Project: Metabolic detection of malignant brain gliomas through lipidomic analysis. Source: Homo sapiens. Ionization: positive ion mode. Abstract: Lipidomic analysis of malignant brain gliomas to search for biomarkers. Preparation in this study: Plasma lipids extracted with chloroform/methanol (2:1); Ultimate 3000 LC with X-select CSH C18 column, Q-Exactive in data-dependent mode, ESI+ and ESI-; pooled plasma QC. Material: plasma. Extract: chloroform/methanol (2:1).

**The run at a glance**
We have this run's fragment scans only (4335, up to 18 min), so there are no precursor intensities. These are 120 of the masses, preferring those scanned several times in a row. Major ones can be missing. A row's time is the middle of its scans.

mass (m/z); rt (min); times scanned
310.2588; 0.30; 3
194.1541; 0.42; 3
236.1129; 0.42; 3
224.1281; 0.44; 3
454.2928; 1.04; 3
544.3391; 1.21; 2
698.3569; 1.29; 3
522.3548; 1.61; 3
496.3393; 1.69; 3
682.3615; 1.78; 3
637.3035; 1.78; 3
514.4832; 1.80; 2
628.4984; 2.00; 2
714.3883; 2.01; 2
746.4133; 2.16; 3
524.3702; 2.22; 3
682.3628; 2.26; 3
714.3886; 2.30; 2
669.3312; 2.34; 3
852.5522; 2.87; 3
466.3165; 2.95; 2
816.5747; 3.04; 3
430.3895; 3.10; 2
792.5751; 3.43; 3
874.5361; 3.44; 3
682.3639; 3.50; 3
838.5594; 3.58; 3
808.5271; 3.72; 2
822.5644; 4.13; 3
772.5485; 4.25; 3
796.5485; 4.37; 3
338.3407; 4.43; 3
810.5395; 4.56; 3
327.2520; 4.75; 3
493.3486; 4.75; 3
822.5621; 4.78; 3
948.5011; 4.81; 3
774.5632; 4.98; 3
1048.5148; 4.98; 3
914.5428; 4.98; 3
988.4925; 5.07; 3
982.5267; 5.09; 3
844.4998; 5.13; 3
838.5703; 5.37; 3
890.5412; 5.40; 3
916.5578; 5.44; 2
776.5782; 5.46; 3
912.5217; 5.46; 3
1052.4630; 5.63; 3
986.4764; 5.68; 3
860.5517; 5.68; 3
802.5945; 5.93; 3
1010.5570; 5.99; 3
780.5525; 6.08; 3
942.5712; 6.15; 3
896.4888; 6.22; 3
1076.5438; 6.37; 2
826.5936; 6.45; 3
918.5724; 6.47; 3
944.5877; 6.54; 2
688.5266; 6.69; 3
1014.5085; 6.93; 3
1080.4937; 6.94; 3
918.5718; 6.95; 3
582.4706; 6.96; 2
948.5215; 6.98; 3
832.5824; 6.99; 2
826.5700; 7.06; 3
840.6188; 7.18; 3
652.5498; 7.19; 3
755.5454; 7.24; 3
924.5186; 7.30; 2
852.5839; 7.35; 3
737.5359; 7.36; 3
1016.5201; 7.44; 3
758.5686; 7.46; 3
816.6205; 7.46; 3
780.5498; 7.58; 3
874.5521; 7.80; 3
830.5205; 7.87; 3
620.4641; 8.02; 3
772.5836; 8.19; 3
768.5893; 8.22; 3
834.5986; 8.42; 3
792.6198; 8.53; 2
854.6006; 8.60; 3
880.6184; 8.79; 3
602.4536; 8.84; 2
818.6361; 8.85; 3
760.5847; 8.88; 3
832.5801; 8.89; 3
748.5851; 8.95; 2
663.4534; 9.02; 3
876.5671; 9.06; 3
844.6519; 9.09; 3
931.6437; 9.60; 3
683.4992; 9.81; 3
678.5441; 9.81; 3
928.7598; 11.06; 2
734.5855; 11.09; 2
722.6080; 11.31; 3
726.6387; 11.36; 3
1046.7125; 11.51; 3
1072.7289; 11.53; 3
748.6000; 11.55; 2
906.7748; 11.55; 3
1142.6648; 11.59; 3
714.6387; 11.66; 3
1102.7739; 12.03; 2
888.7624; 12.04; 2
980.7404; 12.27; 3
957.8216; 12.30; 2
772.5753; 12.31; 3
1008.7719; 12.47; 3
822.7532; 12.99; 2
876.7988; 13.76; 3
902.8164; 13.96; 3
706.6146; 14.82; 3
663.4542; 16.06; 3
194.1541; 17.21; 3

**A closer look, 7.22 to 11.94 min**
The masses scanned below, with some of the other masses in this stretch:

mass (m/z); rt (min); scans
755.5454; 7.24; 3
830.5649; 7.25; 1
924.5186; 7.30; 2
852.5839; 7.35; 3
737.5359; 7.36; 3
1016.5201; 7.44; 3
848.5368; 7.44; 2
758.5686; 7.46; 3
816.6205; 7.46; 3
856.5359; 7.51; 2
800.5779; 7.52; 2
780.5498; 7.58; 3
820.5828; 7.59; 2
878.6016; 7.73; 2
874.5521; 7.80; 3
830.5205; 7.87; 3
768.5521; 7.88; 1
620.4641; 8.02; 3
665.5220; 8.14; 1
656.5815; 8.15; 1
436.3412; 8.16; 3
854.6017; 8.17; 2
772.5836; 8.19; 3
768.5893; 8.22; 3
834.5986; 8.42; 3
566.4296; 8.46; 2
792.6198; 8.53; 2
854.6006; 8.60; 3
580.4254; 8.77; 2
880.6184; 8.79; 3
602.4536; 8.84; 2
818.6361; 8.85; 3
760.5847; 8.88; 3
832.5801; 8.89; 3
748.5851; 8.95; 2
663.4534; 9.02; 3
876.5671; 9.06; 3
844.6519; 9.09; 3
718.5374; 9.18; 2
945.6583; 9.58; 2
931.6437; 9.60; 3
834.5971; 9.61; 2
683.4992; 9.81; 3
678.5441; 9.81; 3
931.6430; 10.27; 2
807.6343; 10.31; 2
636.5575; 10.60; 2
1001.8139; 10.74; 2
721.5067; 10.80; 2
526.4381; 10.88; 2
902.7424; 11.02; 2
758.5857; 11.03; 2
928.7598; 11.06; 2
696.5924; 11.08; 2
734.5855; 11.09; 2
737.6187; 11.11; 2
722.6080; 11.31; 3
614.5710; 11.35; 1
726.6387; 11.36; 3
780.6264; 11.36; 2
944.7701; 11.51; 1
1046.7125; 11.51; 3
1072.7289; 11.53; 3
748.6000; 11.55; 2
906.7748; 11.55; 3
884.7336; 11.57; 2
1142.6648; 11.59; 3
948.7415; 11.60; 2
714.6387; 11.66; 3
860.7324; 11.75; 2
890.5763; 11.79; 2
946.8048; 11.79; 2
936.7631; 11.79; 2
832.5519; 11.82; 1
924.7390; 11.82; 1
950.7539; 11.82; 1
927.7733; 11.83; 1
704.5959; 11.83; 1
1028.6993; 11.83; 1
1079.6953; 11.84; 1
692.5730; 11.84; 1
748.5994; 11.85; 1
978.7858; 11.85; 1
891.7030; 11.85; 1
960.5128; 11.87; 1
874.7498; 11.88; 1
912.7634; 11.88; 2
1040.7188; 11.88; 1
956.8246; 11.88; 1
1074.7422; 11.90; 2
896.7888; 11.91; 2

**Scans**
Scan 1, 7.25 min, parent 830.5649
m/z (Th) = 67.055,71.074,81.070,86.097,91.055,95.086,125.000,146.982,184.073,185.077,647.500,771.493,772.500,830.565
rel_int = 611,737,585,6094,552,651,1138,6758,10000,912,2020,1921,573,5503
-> Composition C46H82NNaO8P+; not identified further. Likely class: Glycerophospholipids.
Assigned peaks:
- 67.055 = C5H7+
- 81.070 = C6H9+
- 86.097 = C5H12N+
- 91.055 = C7H7+
- 95.086 = C7H11+
- 146.982 = C2H5NaO4P+
- 771.493 = C43H73NaO8P+ (loss of C3H9N)
- 830.565 = C46H82NNaO8P+ precursor

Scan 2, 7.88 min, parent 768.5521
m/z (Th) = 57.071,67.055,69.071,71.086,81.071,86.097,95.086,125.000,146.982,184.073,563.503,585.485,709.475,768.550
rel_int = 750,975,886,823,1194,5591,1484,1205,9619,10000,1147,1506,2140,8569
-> Best ion formula, uncertain: C43H79NO8P+.
Assigned peaks:
- 57.071 = C4H9+
- 67.055 = C5H7+
- 69.071 = C5H9+
- 71.086 = C5H11+
- 81.071 = C6H9+
- 86.097 = C5H12N+
- 95.086 = C7H11+
- 125.000 = C2H6O4P+
- 563.503 = C36H67O4+
- 768.550 = C43H79NO8P+ precursor

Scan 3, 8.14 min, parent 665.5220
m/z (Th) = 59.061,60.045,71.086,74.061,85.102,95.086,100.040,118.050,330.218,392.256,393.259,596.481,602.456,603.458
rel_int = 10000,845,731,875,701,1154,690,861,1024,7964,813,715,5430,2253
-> Best ion formula, uncertain: C35H74N2O7P+. This spectrum alone may not be enough to confirm it.
Assigned peaks:
- 59.061 = C2H7N2+
- 60.045 = C2H6NO+
- 71.086 = C5H11+
- 74.061 = C3H8NO+
- 85.102 = C6H13+
- 95.086 = C7H11+
- 100.040 = C4H6NO2+
- 118.050 = C4H8NO3+
- 330.218 = C17H33NO3P+
- 392.256 = C19H39NO5P+
- 602.456 = C33H65NO6P+

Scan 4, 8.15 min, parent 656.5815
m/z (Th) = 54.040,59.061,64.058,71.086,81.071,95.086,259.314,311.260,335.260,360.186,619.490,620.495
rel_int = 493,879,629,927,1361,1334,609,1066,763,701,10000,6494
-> Best ion formula, uncertain: C39H78NO6+. Some main peaks are unassigned, so the spectrum may be mixed.

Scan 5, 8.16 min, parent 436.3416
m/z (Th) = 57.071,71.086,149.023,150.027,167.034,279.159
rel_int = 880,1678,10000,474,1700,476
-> C26H46NO4+; most likely C26H42O4 as [M+NH4]+. No structure assigned. Likely class: Benzene and substituted derivatives.
Chance of each structure for C26H42O4 [M+NH4]+:
- Dinonyl phthalate, CCCCCCCCCOC(=O)c1ccccc1C(=O)OCCCCCCCCC: 0.11
- Octyl decyl phthalate, CCCCCCCCCCOC(=O)c1ccccc1C(=O)OCCCCCCCC: 0.05
- 1-O-heptyl 2-O-undecyl benzene-1,2-dicarboxylate, CCCCCCCCCCCOC(=O)c1ccccc1C(=O)OCCCCCCC: 0.04
- bis(2-ethylheptyl) benzene-1,2-dicarboxylate, CCCCCC(CC)COC(=O)c1ccccc1C(=O)OCC(CC)CCCCC: 0.03
- none of these: 0.77
Assigned peaks:
- 57.071 = C4H9+
- 71.086 = C5H11+
- 149.023 = C8H5O3+
- 167.034 = C8H7O4+
- 279.159 = C16H23O4+

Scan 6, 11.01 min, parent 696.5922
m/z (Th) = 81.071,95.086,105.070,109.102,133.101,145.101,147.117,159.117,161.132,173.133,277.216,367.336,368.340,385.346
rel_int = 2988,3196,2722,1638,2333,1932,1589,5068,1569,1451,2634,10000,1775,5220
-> C45H78NO4+; most likely C45H74O4 as [M+NH4]+. No structure assigned. Likely class: Steroids and steroid derivatives.
Assigned peaks:
- 81.071 = C6H9+
- 95.086 = C7H11+
- 105.070 = C8H9+
- 109.102 = C8H13+
- 133.101 = C10H13+
- 145.101 = C11H13+
- 147.117 = C11H15+
- 159.117 = C12H15+
- 161.132 = C12H17+
- 173.133 = C13H17+
- 277.216 = C18H29O2+
- 367.336 = C27H43+
- 385.346 = C27H45O+

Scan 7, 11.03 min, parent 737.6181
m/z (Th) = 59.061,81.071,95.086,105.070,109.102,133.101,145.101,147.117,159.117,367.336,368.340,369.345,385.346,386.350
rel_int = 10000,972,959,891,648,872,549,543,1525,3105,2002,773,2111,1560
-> Composition C47H81N2O4+; not identified further. Another ion of the same compound would help confirm this.
Assigned peaks:
- 59.061 = C2H7N2+
- 81.071 = C6H9+
- 95.086 = C7H11+
- 105.070 = C8H9+
- 109.102 = C8H13+
- 133.101 = C10H13+
- 145.101 = C11H13+
- 147.117 = C11H15+
- 159.117 = C12H15+
- 367.336 = C27H43+
- 385.346 = C27H45O+

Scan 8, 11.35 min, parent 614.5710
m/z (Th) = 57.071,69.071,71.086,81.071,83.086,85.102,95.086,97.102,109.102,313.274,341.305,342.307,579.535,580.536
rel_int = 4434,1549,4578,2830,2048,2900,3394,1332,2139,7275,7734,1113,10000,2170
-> Composition C37H76NO5+; not identified further. Likely class: Glycerolipids.
Assigned peaks:
- 57.071 = C4H9+
- 69.071 = C5H9+
- 71.086 = C5H11+
- 81.071 = C6H9+
- 83.086 = C6H11+
- 85.102 = C6H13+
- 95.086 = C7H11+
- 97.102 = C7H13+
- 109.102 = C8H13+
- 313.274 = C19H37O3+
- 341.305 = C21H41O3+
- 579.535 = C37H71O4+ (loss of H2O + NH3)

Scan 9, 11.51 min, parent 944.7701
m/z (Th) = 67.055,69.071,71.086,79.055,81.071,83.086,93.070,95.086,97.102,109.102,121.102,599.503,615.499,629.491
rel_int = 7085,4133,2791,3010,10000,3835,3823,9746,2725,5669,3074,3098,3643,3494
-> C61H102NO6+; most likely C61H98O6 as [M+NH4]+. No structure assigned. Likely class: Glycerolipids.
Assigned peaks:
- 67.055 = C5H7+
- 69.071 = C5H9+
- 71.086 = C5H11+
- 79.055 = C6H7+
- 81.071 = C6H9+
- 83.086 = C6H11+
- 93.070 = C7H9+
- 95.086 = C7H11+
- 97.102 = C7H13+
- 109.102 = C8H13+
- 121.102 = C9H13+
- 599.503 = C39H67O4+
- 615.499 = C39H67O5+
- 629.491 = C43H65O3+

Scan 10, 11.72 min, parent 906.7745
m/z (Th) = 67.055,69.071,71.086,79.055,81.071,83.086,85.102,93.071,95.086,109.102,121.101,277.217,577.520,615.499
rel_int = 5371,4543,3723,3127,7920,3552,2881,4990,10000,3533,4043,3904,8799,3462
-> Composition C55H104NO8+; not identified further. Likely class: Glycerolipids.
Assigned peaks:
- 67.055 = C5H7+
- 69.071 = C5H9+
- 71.086 = C5H11+
- 79.055 = C6H7+
- 81.071 = C6H9+
- 83.086 = C6H11+
- 85.102 = C6H13+
- 93.071 = C7H9+
- 95.086 = C7H11+
- 109.102 = C8H13+
- 121.101 = C9H13+
- 277.217 = C18H29O2+
- 577.520 = C37H69O4+

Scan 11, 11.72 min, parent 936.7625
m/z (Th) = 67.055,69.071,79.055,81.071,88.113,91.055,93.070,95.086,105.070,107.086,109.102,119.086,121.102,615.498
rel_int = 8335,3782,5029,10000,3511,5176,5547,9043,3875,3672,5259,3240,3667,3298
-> Composition C57H103NNaO7+; not identified further. Another ion of the same compound would help confirm this.
Assigned peaks:
- 67.055 = C5H7+
- 69.071 = C5H9+
- 79.055 = C6H7+
- 81.071 = C6H9+
- 88.113 = C5H14N+
- 91.055 = C7H7+
- 93.070 = C7H9+
- 95.086 = C7H11+
- 105.070 = C8H9+
- 107.086 = C8H11+
- 109.102 = C8H13+
- 119.086 = C9H11+
- 121.102 = C9H13+

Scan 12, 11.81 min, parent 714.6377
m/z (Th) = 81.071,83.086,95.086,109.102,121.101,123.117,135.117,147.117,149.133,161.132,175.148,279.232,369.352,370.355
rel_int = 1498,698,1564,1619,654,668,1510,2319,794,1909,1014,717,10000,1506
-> Best ion formula, uncertain: C46H84NO4+.
Assigned peaks:
- 81.071 = C6H9+
- 83.086 = C6H11+
- 95.086 = C7H11+
- 109.102 = C8H13+
- 121.101 = C9H13+
- 123.117 = C9H15+
- 135.117 = C10H15+
- 147.117 = C11H15+
- 149.133 = C11H17+
- 161.132 = C12H17+
- 175.148 = C13H19+
- 279.232 = C18H31O2+
- 369.352 = C27H45+

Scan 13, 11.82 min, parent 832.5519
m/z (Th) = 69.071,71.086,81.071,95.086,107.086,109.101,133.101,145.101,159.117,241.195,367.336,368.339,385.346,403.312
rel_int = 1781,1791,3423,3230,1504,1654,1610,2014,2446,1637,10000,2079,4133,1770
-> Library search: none. No formula scored well. Low-mass fragments fit 159.117 C12H15+, 145.101 C11H13+, 133.101 C10H13+, 109.101 C8H13+, 107.086 C8H11+, 95.086 C7H11+, 81.071 C6H9+, 71.086 C5H11+, 69.071 C5H9+.

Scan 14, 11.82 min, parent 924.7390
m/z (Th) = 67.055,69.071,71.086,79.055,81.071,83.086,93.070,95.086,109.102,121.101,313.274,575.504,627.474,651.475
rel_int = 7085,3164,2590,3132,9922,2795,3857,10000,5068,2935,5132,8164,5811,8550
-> Best ion formula, uncertain: C56H100NaO8+.

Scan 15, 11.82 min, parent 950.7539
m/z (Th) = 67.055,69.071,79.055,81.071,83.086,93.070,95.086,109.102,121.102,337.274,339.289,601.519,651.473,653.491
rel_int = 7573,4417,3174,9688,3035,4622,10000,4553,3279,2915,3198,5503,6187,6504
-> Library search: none. No formula scored well. Low-mass fragments fit 121.102 C9H13+, 109.102 C8H13+, 95.086 C7H11+, 93.070 C7H9+, 83.086 C6H11+, 81.071 C6H9+, 79.055 C6H7+, 69.071 C5H9+, 67.055 C5H7+.

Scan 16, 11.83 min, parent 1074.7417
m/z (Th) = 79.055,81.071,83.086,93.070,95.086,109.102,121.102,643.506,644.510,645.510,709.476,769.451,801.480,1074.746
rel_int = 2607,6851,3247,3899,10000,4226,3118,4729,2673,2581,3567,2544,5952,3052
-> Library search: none. No formula scored well. Low-mass fragments fit 121.102 C9H13+, 109.102 C8H13+, 95.086 C7H11+, 93.070 C7H9+, 83.086 C6H11+, 81.071 C6H9+, 79.055 C6H7+.

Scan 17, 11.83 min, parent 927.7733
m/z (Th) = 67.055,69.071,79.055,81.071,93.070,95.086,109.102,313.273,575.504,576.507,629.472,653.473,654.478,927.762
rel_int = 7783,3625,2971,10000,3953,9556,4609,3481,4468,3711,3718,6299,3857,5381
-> Best ion formula, uncertain: C57H103N2O7+. Another ion of the same compound would help confirm this.
Assigned peaks:
- 67.055 = C5H7+
- 69.071 = C5H9+
- 79.055 = C6H7+
- 81.071 = C6H9+
- 93.070 = C7H9+
- 95.086 = C7H11+
- 109.102 = C8H13+
- 313.273 = C19H37O3+

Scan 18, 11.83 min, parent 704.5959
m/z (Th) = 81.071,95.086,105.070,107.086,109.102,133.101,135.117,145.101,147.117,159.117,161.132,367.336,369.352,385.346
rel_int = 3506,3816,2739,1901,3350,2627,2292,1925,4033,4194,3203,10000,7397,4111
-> Best ion formula, uncertain: C45H79NNaO3+. Another ion of the same compound would help confirm this.
Assigned peaks:
- 81.071 = C6H9+
- 95.086 = C7H11+
- 105.070 = C8H9+
- 107.086 = C8H11+
- 109.102 = C8H13+
- 133.101 = C10H13+
- 135.117 = C10H15+
- 145.101 = C11H13+
- 147.117 = C11H15+
- 159.117 = C12H15+
- 161.132 = C12H17+

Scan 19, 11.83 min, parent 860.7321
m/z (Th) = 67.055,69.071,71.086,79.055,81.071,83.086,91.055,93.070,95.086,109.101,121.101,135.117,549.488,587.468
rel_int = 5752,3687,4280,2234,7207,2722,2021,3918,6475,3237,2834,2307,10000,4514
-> Best ion formula, uncertain: C53H98NO7+.
Assigned peaks:
- 67.055 = C5H7+
- 69.071 = C5H9+
- 71.086 = C5H11+
- 79.055 = C6H7+
- 81.071 = C6H9+
- 83.086 = C6H11+
- 91.055 = C7H7+
- 93.070 = C7H9+
- 95.086 = C7H11+
- 109.101 = C8H13+
- 121.101 = C9H13+
- 135.117 = C10H15+
- 549.488 = C35H65O4+
- 587.468 = C37H63O5+

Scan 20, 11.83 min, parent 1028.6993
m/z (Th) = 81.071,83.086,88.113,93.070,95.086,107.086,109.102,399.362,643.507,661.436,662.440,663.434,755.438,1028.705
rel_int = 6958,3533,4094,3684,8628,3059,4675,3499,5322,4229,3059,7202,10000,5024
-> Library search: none. No formula scored well. Low-mass fragments fit 109.102 C8H13+, 107.086 C8H11+, 95.086 C7H11+, 93.070 C7H9+, 88.113 C5H14N+, 83.086 C6H11+, 81.071 C6H9+.

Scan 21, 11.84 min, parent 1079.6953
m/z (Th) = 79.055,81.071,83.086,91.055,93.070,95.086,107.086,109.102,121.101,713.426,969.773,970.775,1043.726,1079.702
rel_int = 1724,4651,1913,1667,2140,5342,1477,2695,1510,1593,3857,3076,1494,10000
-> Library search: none. No formula scored well. Neutral losses: HCl to 1043.726. Low-mass fragments fit 121.101 C9H13+, 109.102 C8H13+, 107.086 C8H11+, 95.086 C7H11+, 93.070 C7H9+, 91.055 C7H7+, 83.086 C6H11+, 81.071 C6H9+, 79.055 C6H7+.

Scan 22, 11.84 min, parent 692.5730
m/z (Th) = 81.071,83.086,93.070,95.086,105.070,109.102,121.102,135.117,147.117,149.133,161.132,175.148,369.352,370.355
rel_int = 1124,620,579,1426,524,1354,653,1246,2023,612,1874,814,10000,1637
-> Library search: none. No formula scored well. Low-mass fragments fit 161.132 C12H17+, 149.133 C11H17+, 147.117 C11H15+, 135.117 C10H15+, 121.102 C9H13+, 109.102 C8H13+, 105.070 C8H9+, 95.086 C7H11+, 93.070 C7H9+, 83.086 C6H11+, 81.071 C6H9+.

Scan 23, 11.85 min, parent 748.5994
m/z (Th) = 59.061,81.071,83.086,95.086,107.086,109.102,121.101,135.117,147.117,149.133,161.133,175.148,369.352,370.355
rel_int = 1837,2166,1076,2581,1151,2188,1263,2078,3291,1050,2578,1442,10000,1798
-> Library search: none. No formula scored well. Low-mass fragments fit 161.133 C12H17+, 149.133 C11H17+, 147.117 C11H15+, 135.117 C10H15+, 121.101 C9H13+, 109.102 C8H13+, 107.086 C8H11+, 95.086 C7H11+, 83.086 C6H11+, 81.071 C6H9+, 59.061 C2H7N2+.

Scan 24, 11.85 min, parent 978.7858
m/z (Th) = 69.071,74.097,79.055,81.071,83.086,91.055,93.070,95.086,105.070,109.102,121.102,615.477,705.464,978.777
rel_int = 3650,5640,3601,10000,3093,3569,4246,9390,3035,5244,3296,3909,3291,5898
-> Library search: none. No formula scored well. Low-mass fragments fit 121.102 C9H13+, 109.102 C8H13+, 105.070 C8H9+, 95.086 C7H11+, 93.070 C7H9+, 91.055 C7H7+, 83.086 C6H11+, 81.071 C6H9+, 79.055 C6H7+, 74.097 C4H12N+, 69.071 C5H9+.

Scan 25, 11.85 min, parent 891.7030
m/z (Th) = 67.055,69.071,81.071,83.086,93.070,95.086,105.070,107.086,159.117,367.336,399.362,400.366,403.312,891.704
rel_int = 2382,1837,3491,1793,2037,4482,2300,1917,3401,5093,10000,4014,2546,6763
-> Best ion formula, uncertain: C55H96NaO7+.
Assigned peaks:
- 67.055 = C5H7+
- 69.071 = C5H9+
- 81.071 = C6H9+
- 83.086 = C6H11+
- 93.070 = C7H9+
- 95.086 = C7H11+
- 105.070 = C8H9+
- 107.086 = C8H11+
- 159.117 = C12H15+
- 891.704 = C55H96NaO7+ precursor

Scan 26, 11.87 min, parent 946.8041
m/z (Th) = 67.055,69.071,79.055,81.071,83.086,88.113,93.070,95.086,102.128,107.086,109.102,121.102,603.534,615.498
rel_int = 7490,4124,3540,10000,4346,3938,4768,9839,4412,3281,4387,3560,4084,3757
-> Best ion formula, uncertain: C58H108NO8+.
Assigned peaks:
- 67.055 = C5H7+
- 69.071 = C5H9+
- 79.055 = C6H7+
- 81.071 = C6H9+
- 83.086 = C6H11+
- 93.070 = C7H9+
- 95.086 = C7H11+
- 107.086 = C8H11+
- 109.102 = C8H13+
- 121.102 = C9H13+
- 603.534 = C39H71O4+
- 615.498 = C39H67O5+

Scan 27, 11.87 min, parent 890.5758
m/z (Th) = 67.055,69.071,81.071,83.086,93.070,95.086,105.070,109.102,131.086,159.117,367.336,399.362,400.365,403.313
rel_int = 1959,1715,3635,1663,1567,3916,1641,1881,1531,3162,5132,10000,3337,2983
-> Tentatively the lipid PI 37:4 (C46H81O13P, [M+NH4]+). This spectrum alone may not be enough to confirm it.
Assigned peaks:
- 67.055 = C5H7+
- 69.071 = C5H9+
- 81.071 = C6H9+
- 83.086 = C6H11+
- 93.070 = C7H9+
- 95.086 = C7H11+
- 105.070 = C8H9+
- 109.102 = C8H13+
- 131.086 = C10H11+
- 159.117 = C12H15+
- 367.336 = C27H43+
- 399.362 = C28H47O+

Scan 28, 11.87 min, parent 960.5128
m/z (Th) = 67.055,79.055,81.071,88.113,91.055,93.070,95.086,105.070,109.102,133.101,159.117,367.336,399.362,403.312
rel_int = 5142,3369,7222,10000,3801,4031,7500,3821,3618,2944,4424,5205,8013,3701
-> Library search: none. No formula scored well. Low-mass fragments fit 159.117 C12H15+, 133.101 C10H13+, 109.102 C8H13+, 105.070 C8H9+, 95.086 C7H11+, 93.070 C7H9+, 91.055 C7H7+, 88.113 C5H14N+, 81.071 C6H9+, 79.055 C6H7+, 67.055 C5H7+.

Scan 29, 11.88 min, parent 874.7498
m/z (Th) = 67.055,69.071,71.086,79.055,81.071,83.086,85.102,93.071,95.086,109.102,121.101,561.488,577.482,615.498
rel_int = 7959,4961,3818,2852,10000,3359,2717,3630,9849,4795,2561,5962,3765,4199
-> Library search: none. No formula scored well. Low-mass fragments fit 121.101 C9H13+, 109.102 C8H13+, 95.086 C7H11+, 93.071 C7H9+, 85.102 C6H13+, 83.086 C6H11+, 81.071 C6H9+, 79.055 C6H7+, 71.086 C5H11+, 69.071 C5H9+, 67.055 C5H7+.

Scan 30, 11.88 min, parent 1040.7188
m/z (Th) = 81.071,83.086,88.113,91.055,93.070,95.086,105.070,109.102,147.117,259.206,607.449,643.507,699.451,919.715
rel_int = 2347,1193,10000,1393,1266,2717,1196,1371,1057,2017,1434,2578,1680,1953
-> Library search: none. No formula scored well. Low-mass fragments fit 147.117 C11H15+, 109.102 C8H13+, 105.070 C8H9+, 95.086 C7H11+, 93.070 C7H9+, 91.055 C7H7+, 88.113 C5H14N+, 83.086 C6H11+, 81.071 C6H9+.

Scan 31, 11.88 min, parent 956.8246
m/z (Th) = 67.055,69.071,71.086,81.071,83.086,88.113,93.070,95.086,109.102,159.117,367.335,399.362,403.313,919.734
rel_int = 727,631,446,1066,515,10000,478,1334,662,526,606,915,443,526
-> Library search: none. No formula scored well. Low-mass fragments fit 159.117 C12H15+, 109.102 C8H13+, 95.086 C7H11+, 88.113 C5H14N+, 83.086 C6H11+, 81.071 C6H9+, 69.071 C5H9+, 67.055 C5H7+.

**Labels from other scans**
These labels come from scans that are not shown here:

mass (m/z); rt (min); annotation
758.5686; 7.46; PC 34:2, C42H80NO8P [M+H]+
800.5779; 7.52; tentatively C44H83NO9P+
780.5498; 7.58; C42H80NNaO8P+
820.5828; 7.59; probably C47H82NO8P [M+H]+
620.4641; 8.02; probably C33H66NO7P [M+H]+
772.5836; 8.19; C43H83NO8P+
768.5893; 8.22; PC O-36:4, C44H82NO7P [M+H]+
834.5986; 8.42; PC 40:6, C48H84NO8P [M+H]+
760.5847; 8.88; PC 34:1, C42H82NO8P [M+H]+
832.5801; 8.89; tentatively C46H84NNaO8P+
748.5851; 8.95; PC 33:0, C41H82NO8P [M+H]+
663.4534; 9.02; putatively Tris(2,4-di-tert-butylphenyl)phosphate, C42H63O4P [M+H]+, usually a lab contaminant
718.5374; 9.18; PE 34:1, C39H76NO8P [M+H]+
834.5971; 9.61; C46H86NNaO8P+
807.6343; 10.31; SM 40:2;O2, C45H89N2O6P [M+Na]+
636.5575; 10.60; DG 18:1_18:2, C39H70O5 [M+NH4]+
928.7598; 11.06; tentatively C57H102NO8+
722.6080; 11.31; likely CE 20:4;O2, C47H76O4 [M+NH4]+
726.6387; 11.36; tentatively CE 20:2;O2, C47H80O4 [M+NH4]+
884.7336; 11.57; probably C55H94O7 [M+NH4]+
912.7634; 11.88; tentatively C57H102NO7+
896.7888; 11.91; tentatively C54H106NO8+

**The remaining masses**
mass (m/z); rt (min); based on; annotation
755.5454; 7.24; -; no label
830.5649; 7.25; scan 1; C46H82NNaO8P+
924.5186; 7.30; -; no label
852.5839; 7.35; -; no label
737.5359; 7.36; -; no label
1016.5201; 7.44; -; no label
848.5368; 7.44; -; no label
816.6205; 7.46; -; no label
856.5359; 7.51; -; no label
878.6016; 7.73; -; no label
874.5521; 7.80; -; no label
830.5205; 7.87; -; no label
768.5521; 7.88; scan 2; tentatively C43H79NO8P+
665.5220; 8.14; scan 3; tentatively C35H74N2O7P+
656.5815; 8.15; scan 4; tentatively C39H78NO6+ (the spectrum may be mixed)
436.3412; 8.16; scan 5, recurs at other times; probably C26H42O4 [M+NH4]+ (perhaps background, or a peak's tail)
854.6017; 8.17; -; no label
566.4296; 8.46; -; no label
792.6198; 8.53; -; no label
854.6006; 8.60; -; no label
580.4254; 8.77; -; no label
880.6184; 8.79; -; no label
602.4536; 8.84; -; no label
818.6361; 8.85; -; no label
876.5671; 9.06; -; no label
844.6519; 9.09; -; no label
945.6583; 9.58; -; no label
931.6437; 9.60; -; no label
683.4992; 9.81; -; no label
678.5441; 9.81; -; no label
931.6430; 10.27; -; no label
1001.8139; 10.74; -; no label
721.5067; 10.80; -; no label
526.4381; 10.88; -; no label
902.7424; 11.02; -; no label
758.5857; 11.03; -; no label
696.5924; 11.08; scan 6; probably C45H74O4 [M+NH4]+
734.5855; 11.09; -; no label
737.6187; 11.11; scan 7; probably C47H81N2O4+
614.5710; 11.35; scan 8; C37H76NO5+
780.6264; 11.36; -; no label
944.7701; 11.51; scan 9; probably C61H98O6 [M+NH4]+
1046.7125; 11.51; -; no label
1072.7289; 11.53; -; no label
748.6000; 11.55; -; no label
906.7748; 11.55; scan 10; C55H104NO8+
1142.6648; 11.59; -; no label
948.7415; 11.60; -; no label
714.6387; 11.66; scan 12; tentatively C46H84NO4+
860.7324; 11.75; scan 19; tentatively C53H98NO7+
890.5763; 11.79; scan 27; tentatively PI 37:4, C46H81O13P [M+NH4]+
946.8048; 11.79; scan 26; tentatively C58H108NO8+
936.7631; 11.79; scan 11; probably C57H103NNaO7+
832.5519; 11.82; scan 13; no label
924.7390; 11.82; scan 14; perhaps an isotope peak of C56H100NaO8+
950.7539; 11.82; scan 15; no label
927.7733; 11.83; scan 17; tentatively C57H103N2O7+
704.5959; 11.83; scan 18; tentatively C45H79NNaO3+
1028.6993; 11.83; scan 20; no label
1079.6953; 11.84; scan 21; no label
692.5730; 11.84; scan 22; no label
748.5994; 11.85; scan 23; no label
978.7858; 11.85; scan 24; no label
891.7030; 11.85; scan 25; tentatively C55H96NaO7+
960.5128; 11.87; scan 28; no label
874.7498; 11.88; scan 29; no label
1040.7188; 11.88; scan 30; no label
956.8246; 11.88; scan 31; no label
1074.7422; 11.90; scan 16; no label